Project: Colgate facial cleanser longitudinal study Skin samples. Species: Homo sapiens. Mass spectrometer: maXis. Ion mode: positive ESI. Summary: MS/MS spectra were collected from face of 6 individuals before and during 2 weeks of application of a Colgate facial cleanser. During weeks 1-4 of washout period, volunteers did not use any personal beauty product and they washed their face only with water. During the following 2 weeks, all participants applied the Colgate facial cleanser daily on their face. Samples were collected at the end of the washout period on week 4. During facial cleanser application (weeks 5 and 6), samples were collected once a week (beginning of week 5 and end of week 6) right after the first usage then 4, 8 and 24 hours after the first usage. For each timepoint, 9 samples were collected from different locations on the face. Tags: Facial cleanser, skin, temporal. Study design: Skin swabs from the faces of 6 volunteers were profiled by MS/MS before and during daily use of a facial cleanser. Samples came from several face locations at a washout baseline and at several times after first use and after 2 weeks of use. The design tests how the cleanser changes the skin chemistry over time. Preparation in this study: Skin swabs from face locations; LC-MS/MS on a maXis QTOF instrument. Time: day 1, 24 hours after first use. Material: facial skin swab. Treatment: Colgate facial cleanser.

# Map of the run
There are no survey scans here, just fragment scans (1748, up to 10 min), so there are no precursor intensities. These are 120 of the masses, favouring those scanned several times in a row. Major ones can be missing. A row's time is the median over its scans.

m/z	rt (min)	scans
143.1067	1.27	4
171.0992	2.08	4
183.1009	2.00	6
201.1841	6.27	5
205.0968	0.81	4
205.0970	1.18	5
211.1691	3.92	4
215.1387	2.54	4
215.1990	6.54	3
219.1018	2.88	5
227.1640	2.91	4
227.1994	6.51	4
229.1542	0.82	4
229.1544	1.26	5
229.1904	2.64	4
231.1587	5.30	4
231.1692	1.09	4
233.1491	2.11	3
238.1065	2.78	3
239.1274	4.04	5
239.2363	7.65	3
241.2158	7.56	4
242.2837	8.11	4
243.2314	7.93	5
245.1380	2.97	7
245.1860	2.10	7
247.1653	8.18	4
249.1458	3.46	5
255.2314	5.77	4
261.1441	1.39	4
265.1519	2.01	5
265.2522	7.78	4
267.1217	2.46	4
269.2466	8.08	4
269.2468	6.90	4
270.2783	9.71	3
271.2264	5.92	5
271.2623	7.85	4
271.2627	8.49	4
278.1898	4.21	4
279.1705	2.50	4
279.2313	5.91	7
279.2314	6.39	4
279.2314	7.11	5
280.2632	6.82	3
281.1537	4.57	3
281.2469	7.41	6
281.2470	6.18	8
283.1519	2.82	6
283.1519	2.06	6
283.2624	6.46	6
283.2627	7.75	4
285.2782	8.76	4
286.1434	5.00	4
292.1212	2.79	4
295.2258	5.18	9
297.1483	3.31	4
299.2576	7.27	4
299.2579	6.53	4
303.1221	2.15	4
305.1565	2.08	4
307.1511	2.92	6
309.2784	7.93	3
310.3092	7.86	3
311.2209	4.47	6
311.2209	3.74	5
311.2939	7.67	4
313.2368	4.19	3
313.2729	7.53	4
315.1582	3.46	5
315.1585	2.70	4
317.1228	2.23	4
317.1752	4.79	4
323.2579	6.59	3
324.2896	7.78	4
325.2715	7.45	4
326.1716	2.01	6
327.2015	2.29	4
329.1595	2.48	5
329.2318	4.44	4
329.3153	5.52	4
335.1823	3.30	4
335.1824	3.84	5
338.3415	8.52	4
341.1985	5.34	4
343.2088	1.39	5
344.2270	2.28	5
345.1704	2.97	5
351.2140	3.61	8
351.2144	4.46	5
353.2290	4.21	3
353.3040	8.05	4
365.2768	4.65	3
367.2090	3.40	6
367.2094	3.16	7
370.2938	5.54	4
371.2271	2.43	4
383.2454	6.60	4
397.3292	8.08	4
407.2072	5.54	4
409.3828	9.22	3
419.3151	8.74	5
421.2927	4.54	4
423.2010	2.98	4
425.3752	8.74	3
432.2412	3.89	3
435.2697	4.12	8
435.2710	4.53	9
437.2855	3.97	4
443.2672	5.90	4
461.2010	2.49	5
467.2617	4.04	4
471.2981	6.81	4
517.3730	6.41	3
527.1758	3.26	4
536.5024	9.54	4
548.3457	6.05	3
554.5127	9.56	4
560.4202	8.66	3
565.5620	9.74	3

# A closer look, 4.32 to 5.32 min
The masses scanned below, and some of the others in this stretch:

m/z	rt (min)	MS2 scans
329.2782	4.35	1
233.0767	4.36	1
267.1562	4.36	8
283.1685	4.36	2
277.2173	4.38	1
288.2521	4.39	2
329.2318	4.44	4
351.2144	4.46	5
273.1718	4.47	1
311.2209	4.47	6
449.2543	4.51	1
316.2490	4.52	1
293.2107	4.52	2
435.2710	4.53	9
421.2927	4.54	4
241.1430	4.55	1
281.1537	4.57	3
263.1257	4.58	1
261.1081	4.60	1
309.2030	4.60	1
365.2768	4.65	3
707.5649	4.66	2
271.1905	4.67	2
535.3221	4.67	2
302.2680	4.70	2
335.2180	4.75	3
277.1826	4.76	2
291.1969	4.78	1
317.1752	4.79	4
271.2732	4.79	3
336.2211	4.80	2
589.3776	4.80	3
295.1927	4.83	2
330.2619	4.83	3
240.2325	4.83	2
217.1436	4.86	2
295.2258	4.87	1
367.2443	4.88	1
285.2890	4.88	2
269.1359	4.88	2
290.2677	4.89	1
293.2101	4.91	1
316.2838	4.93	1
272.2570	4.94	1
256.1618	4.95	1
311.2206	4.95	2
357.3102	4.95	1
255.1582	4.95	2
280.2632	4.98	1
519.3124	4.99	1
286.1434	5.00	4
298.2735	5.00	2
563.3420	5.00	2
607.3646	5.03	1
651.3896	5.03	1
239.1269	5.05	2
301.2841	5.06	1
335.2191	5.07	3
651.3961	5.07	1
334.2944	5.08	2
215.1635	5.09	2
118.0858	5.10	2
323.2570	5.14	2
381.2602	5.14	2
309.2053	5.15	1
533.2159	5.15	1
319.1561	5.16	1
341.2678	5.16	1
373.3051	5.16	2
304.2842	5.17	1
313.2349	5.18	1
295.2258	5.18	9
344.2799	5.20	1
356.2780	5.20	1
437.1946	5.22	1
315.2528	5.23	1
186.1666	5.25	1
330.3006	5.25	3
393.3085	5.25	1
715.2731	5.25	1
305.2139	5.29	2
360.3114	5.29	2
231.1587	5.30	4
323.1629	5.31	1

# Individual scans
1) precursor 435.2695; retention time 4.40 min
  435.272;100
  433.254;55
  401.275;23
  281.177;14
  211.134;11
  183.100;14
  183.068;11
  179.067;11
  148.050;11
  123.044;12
Tentative composition C25H39O6+. A better scan would help confirm this.

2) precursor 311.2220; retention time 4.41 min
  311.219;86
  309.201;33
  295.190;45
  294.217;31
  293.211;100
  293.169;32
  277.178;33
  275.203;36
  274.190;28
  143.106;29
Ion C18H31O4+, likely [M+H]+ of C18H30O4; structure open.

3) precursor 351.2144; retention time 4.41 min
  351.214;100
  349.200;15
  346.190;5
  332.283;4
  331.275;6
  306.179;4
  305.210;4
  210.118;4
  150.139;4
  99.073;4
Tentative composition C20H31O5+. A better scan would help confirm this.

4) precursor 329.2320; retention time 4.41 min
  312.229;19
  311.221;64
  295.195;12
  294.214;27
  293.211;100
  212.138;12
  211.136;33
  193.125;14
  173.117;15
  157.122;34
Ion C18H33O5+, likely [M+H]+ of C18H32O5; structure open. A better scan would help confirm this. Confidence 0.71.
Peak assignments: 157.122 C9H17O2+ loss of C9H16O3; 173.117 C9H17O3+ loss of C9H16O2; 293.211 C18H29O3+ loss of 2 H2O; 311.221 C18H31O4+ loss of H2O

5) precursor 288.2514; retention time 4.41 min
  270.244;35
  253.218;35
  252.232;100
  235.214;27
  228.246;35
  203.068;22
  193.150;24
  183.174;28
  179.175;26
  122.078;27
Tentative composition C16H34NO3+.

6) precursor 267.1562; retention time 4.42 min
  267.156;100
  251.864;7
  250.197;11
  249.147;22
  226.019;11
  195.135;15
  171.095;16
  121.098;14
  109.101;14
Tentative composition C13H24NaO4+. Confidence 0.73.
Possible structures for C13H24O4 [M+Na]+ (probability): 6-(1-hydroxybutyl)-2,2,6-trimethyloxane-3-carboxylic acid, CCCC(O)C1(C)CCC(C(=O)O)C(C)(C)O1: 17%; none of these: 83%
Peak assignments: 109.101 C8H13+ loss of C5H11NaO4; 195.135 C10H20NaO2+ loss of C3H4O2; 249.147 C13H22NaO3+ loss of H2O; 267.156 C13H24NaO4+ precursor

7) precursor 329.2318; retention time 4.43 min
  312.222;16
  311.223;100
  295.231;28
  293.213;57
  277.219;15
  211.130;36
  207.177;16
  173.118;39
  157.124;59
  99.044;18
Tentative composition C18H33O5+. Confidence 0.84.
Peak assignments: 99.044 C5H7O2+; 173.118 C9H17O3+ loss of C9H16O2; 293.213 C18H29O3+ loss of 2 H2O; 311.223 C18H31O4+ loss of H2O

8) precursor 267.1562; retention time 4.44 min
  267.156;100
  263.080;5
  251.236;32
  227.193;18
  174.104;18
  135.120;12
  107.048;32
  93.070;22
[M+Na]+ of C13H24O4; a weak lead is 12-methoxy-12-oxododecanoic acid, COC(=O)CCCCCCCCCCC(=O)O or something close to it.

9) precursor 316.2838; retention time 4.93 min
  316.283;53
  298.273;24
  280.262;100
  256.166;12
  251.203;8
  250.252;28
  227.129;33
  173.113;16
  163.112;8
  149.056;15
Ion C18H38NO3+, likely [M+H]+ of C18H37NO3; structure open. Confidence 0.79.
Peak assignments: 163.112 C11H15O+; 250.252 C17H32N+; 280.262 C18H34NO+ loss of 2 H2O; 298.273 C18H36NO2+ loss of H2O; 316.283 C18H38NO3+ precursor

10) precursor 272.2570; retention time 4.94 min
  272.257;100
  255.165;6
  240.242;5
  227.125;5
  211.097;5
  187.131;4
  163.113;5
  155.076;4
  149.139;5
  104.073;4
Ion formula C16H34NO2+; adduct and structure open. A better scan would help confirm this.

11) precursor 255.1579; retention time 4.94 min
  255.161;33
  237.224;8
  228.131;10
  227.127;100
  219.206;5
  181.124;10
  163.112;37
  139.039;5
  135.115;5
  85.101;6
Tentative composition C14H23O4+. A better scan would help confirm this. Confidence 0.80.
Possible structures for C14H22O4 [M+H]+ (probability): ethyl 2-hydroxy-4-oxo-6-pentylcyclohex-2-ene-1-carboxylate, CCCCCC1CC(=O)C=C(O)C1C(=O)OCC: 4%; CCOC(=O)CC1(C)CCC2C1C(=O)OC2(C)C: 3%; CCCC12CCC(O1)C(C)(C(=O)OCC)C(=O)C2: 3%; none of these: 90%
Peak assignments: 85.101 C6H13+ loss of C8H10O4; 139.039 C7H7O3+ loss of C7H16O; 163.112 C11H15O+ loss of C3H8O3; 227.127 C12H19O4+ loss of C2H4; 255.161 C14H23O4+ precursor

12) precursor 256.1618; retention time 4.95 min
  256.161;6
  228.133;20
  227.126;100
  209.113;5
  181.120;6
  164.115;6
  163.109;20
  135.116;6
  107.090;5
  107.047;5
Tentative composition C14H23O4+. The selected precursor is its M+1 isotope peak. Confidence 0.59.

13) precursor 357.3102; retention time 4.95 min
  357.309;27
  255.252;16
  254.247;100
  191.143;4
Ion C20H41N2O3+, likely [M+H]+ of C20H40N2O3; structure open. Confidence 0.73.
Peak assignments: 191.143 C13H19O+; 254.247 C16H32NO+ loss of C4H9NO2; 357.309 C20H41N2O3+ precursor

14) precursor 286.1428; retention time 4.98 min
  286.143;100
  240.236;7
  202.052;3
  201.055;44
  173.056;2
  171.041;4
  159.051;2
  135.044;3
Ion formula C17H20NO3+; adduct and structure open. Confidence 0.98. Likely class: Benzodioxoles. A better scan would help confirm this.
Peak assignments: 135.044 C8H7O2+ loss of C9H13NO; 201.055 C12H9O3+ loss of C5H11N; 286.143 C17H20NO3+ precursor

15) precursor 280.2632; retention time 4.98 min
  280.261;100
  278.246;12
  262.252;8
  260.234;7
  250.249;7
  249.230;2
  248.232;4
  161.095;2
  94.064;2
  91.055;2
Comes out with scan 9, and the two masses fit one molecule, C18H37NO3, as [M+H]+ there and [M+H-2H2O]+ here. So this ion is probably C18H34NO+.

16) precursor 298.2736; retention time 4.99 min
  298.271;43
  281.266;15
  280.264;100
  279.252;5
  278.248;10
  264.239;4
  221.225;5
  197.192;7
Comes out with scan 9, and the two masses fit one molecule, C18H37NO3, as [M+H]+ there and [M+H-H2O]+ here. So this ion is probably C18H36NO2+.
Peak assignments: 221.225 C16H29+ loss of C2H7NO2; 280.264 C18H34NO+ loss of H2O; 298.271 C18H36NO2+ precursor

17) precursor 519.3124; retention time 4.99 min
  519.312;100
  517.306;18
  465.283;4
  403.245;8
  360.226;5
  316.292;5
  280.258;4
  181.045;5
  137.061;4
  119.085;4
Tentative composition C24H48NaO10+. Another ion of the same compound would help confirm this.

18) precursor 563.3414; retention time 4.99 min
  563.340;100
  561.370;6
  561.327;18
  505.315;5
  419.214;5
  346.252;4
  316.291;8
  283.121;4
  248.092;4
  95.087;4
Ion formula C26H52NaO11+; adduct and structure open. Another ion of the same compound would help confirm this.

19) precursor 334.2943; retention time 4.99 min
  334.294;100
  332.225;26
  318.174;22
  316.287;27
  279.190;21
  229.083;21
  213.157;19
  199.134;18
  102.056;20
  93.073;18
Tentative composition C18H40NO4+.

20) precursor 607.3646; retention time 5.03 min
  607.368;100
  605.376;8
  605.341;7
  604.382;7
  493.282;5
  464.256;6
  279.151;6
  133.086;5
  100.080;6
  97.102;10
Tentative composition C28H56NaO12+. Another ion of the same compound would help confirm this.

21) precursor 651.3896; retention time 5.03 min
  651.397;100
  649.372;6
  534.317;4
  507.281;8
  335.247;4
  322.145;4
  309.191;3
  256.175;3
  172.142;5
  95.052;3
Tentative composition C30H60NaO13+. Another ion of the same compound would help confirm this.

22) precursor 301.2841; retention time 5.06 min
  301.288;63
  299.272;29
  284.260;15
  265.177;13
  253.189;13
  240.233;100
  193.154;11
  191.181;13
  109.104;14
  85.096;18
Tentative formulas, best first: C17H37N2O2+ 0.38.

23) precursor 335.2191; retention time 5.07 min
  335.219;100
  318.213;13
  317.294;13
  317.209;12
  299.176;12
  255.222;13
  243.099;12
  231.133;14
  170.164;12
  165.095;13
Tentative composition C20H31O4+. A better scan would help confirm this.

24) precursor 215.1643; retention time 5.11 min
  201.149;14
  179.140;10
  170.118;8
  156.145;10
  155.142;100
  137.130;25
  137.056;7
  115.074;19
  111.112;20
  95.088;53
Ion C12H23O3+, likely [M+H]+ of C12H22O3; structure open.

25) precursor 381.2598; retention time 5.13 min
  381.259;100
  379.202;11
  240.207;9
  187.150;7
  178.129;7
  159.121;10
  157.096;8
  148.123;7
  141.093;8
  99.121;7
Unassigned.

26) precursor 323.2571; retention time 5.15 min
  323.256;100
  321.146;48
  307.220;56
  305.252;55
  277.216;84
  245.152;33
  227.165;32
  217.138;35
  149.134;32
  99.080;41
Tentative composition C20H35O3+. Much of the strong signal is not assigned to this ion.

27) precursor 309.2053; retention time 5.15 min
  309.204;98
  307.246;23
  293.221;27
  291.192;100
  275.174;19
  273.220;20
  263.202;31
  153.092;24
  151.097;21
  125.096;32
Tentative composition C18H29O4+.

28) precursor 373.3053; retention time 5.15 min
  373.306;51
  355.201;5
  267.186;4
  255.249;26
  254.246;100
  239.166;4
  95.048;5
[M+H]+ of C20H40N2O4; a weak lead is CCCCCCCCCCCCCC(=O)NCCN(CCO)CC(=O)O or something close to it. Confidence 0.56. Likely class: Carboxylic acids and derivatives. A better scan would help confirm this.
Peak assignments: 95.048 C6H7O+; 254.246 C16H32NO+ loss of C4H9NO3; 373.306 C20H41N2O4+ precursor

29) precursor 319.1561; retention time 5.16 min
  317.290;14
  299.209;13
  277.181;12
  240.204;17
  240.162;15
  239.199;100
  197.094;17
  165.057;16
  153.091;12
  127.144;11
Precursor loses SO3 to 239.199.

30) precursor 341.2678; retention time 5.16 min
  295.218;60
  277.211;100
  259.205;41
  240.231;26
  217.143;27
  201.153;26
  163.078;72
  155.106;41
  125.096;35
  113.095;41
Tentative composition C20H37O4+. Much of the strong signal is not assigned to this ion.

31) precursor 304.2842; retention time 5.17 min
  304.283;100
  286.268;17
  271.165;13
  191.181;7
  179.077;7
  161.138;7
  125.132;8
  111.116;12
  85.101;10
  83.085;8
Tentative composition C17H38NO3+.

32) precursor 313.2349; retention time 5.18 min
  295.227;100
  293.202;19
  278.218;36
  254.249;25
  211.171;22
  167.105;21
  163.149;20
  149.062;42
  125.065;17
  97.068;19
Tentative composition C18H33O4+. A better scan would help confirm this. Much of the strong signal is not assigned to this ion.

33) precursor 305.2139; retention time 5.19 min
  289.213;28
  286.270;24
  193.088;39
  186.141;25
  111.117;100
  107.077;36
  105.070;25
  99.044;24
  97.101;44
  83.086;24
Tentative composition C16H33O3S+. A better scan would help confirm this.

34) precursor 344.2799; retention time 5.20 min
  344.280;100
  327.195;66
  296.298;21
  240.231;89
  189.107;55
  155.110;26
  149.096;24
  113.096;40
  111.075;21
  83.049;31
Tentative composition C19H38NO4+. Much of the strong signal is not assigned to this ion.

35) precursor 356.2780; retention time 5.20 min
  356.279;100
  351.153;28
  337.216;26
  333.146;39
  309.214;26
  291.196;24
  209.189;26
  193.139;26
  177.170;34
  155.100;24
Tentative composition C20H38NO4+. A better scan would help confirm this. Much of the strong signal is not assigned to this ion.

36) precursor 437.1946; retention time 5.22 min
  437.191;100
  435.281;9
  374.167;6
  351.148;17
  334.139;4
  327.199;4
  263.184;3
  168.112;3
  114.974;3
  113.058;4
Tentative composition C24H30NaO6+. A better scan would help confirm this.

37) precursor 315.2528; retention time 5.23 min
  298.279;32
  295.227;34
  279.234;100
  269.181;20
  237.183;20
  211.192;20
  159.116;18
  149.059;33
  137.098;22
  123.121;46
Ion C18H35O4+, likely [M+H]+ of C18H34O4; structure open. Much of the strong signal is not assigned to this ion.

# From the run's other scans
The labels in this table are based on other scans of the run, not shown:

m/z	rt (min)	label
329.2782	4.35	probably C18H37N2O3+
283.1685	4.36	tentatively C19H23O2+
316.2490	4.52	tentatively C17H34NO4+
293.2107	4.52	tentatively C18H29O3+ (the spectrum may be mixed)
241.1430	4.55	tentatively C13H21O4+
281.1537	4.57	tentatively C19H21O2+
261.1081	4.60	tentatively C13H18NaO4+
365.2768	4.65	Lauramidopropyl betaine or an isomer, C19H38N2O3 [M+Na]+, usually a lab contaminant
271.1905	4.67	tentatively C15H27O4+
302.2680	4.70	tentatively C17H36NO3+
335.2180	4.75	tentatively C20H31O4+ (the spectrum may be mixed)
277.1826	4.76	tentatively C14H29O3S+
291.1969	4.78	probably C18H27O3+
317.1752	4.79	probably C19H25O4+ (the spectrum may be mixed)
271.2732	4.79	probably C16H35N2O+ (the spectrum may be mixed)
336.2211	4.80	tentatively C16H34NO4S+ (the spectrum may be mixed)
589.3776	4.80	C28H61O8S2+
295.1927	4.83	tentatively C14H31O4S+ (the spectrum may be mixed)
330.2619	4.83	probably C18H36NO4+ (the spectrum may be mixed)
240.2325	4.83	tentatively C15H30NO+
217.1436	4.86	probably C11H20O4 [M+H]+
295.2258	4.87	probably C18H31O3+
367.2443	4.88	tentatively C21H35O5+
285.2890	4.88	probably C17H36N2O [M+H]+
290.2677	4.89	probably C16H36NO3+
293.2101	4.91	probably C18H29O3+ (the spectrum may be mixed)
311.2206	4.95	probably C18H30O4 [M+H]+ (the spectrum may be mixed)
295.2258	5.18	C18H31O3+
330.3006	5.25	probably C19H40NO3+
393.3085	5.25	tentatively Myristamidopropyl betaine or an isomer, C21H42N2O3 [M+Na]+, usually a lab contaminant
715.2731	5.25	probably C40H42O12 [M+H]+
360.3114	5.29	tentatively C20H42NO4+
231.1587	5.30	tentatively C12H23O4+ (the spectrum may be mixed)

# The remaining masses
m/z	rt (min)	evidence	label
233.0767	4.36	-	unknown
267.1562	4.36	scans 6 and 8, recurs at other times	tentatively 12-methoxy-12-oxododecanoic acid or an isomer, C13H24O4 [M+Na]+ (perhaps background, or a peak's tail)
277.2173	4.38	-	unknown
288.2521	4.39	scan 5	tentatively C16H34NO3+
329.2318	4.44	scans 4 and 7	probably C18H32O5 [M+H]+
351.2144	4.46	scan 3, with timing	tentatively C20H31O5+, though it may just be [M+Na]+ of the molecule that gives 329.2318 (C18H32O5)
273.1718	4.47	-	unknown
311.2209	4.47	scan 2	probably C18H30O4 [M+H]+
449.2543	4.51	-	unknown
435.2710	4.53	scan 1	tentatively C25H39O6+
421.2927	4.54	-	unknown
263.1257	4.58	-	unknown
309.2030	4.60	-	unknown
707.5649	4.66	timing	probably [2M+Na]+ of the molecule that gives 365.2768 (Lauramidopropyl betaine or an isomer), usually a lab contaminant
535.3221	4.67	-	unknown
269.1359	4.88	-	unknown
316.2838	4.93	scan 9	probably C18H37NO3 [M+H]+
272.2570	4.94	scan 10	probably C16H34NO2+
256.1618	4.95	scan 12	perhaps an isotope peak of C14H23O4+
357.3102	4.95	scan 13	probably C20H40N2O3 [M+H]+
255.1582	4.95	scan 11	tentatively C14H23O4+
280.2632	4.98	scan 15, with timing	probably [M+H-2H2O]+ of the molecule that gives 316.2838 (C18H37NO3)
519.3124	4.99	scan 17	tentatively C24H48NaO10+, in a PEG-type series, so probably a contaminant
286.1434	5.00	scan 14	probably C17H20NO3+
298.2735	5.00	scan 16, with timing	probably [M+H-H2O]+ of the molecule that gives 316.2838 (C18H37NO3)
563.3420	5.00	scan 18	probably C26H52NaO11+, in a PEG-type series, so probably a contaminant
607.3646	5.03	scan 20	tentatively C28H56NaO12+, in a PEG-type series, so probably a contaminant
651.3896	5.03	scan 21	tentatively C30H60NaO13+, in a PEG-type series, so probably a contaminant
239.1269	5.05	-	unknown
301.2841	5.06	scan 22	unknown
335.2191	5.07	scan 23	tentatively C20H31O4+
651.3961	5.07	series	likely a PEG-type polymer or detergent, in a series with steps of C2H4O
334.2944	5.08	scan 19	tentatively C18H40NO4+
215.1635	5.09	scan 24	probably C12H22O3 [M+H]+
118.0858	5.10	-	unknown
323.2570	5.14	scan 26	tentatively C20H35O3+ (the spectrum may be mixed)
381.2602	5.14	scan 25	unknown
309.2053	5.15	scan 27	tentatively C18H29O4+
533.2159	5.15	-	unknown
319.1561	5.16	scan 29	unknown
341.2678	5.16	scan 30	tentatively C20H37O4+ (the spectrum may be mixed)
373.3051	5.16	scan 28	tentatively CCCCCCCCCCCCCC(=O)NCCN(CCO)CC(=O)O or an isomer, C20H40N2O4 [M+H]+, usually a lab contaminant
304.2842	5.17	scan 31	tentatively C17H38NO3+
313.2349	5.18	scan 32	tentatively C18H33O4+ (the spectrum may be mixed)
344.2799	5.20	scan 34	tentatively C19H38NO4+ (the spectrum may be mixed)
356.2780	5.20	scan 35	tentatively C20H38NO4+ (the spectrum may be mixed)
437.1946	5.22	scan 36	tentatively C24H30NaO6+
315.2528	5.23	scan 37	probably C18H34O4 [M+H]+ (the spectrum may be mixed)
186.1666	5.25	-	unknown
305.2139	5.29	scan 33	tentatively C16H33O3S+
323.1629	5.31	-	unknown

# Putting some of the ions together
- At 4.65 min, 2 masses probably come from one molecule, Lauramidopropyl betaine or an isomer (C19H38N2O3), usually a lab contaminant: 365.2768 [M+Na]+ and 707.5649 [2M+Na]+.
- At 4.93 min, 3 masses probably come from one molecule, C18H37NO3: 316.2838 [M+H]+, 298.2735 [M+H-H2O]+ and 280.2632 [M+H-2H2O]+.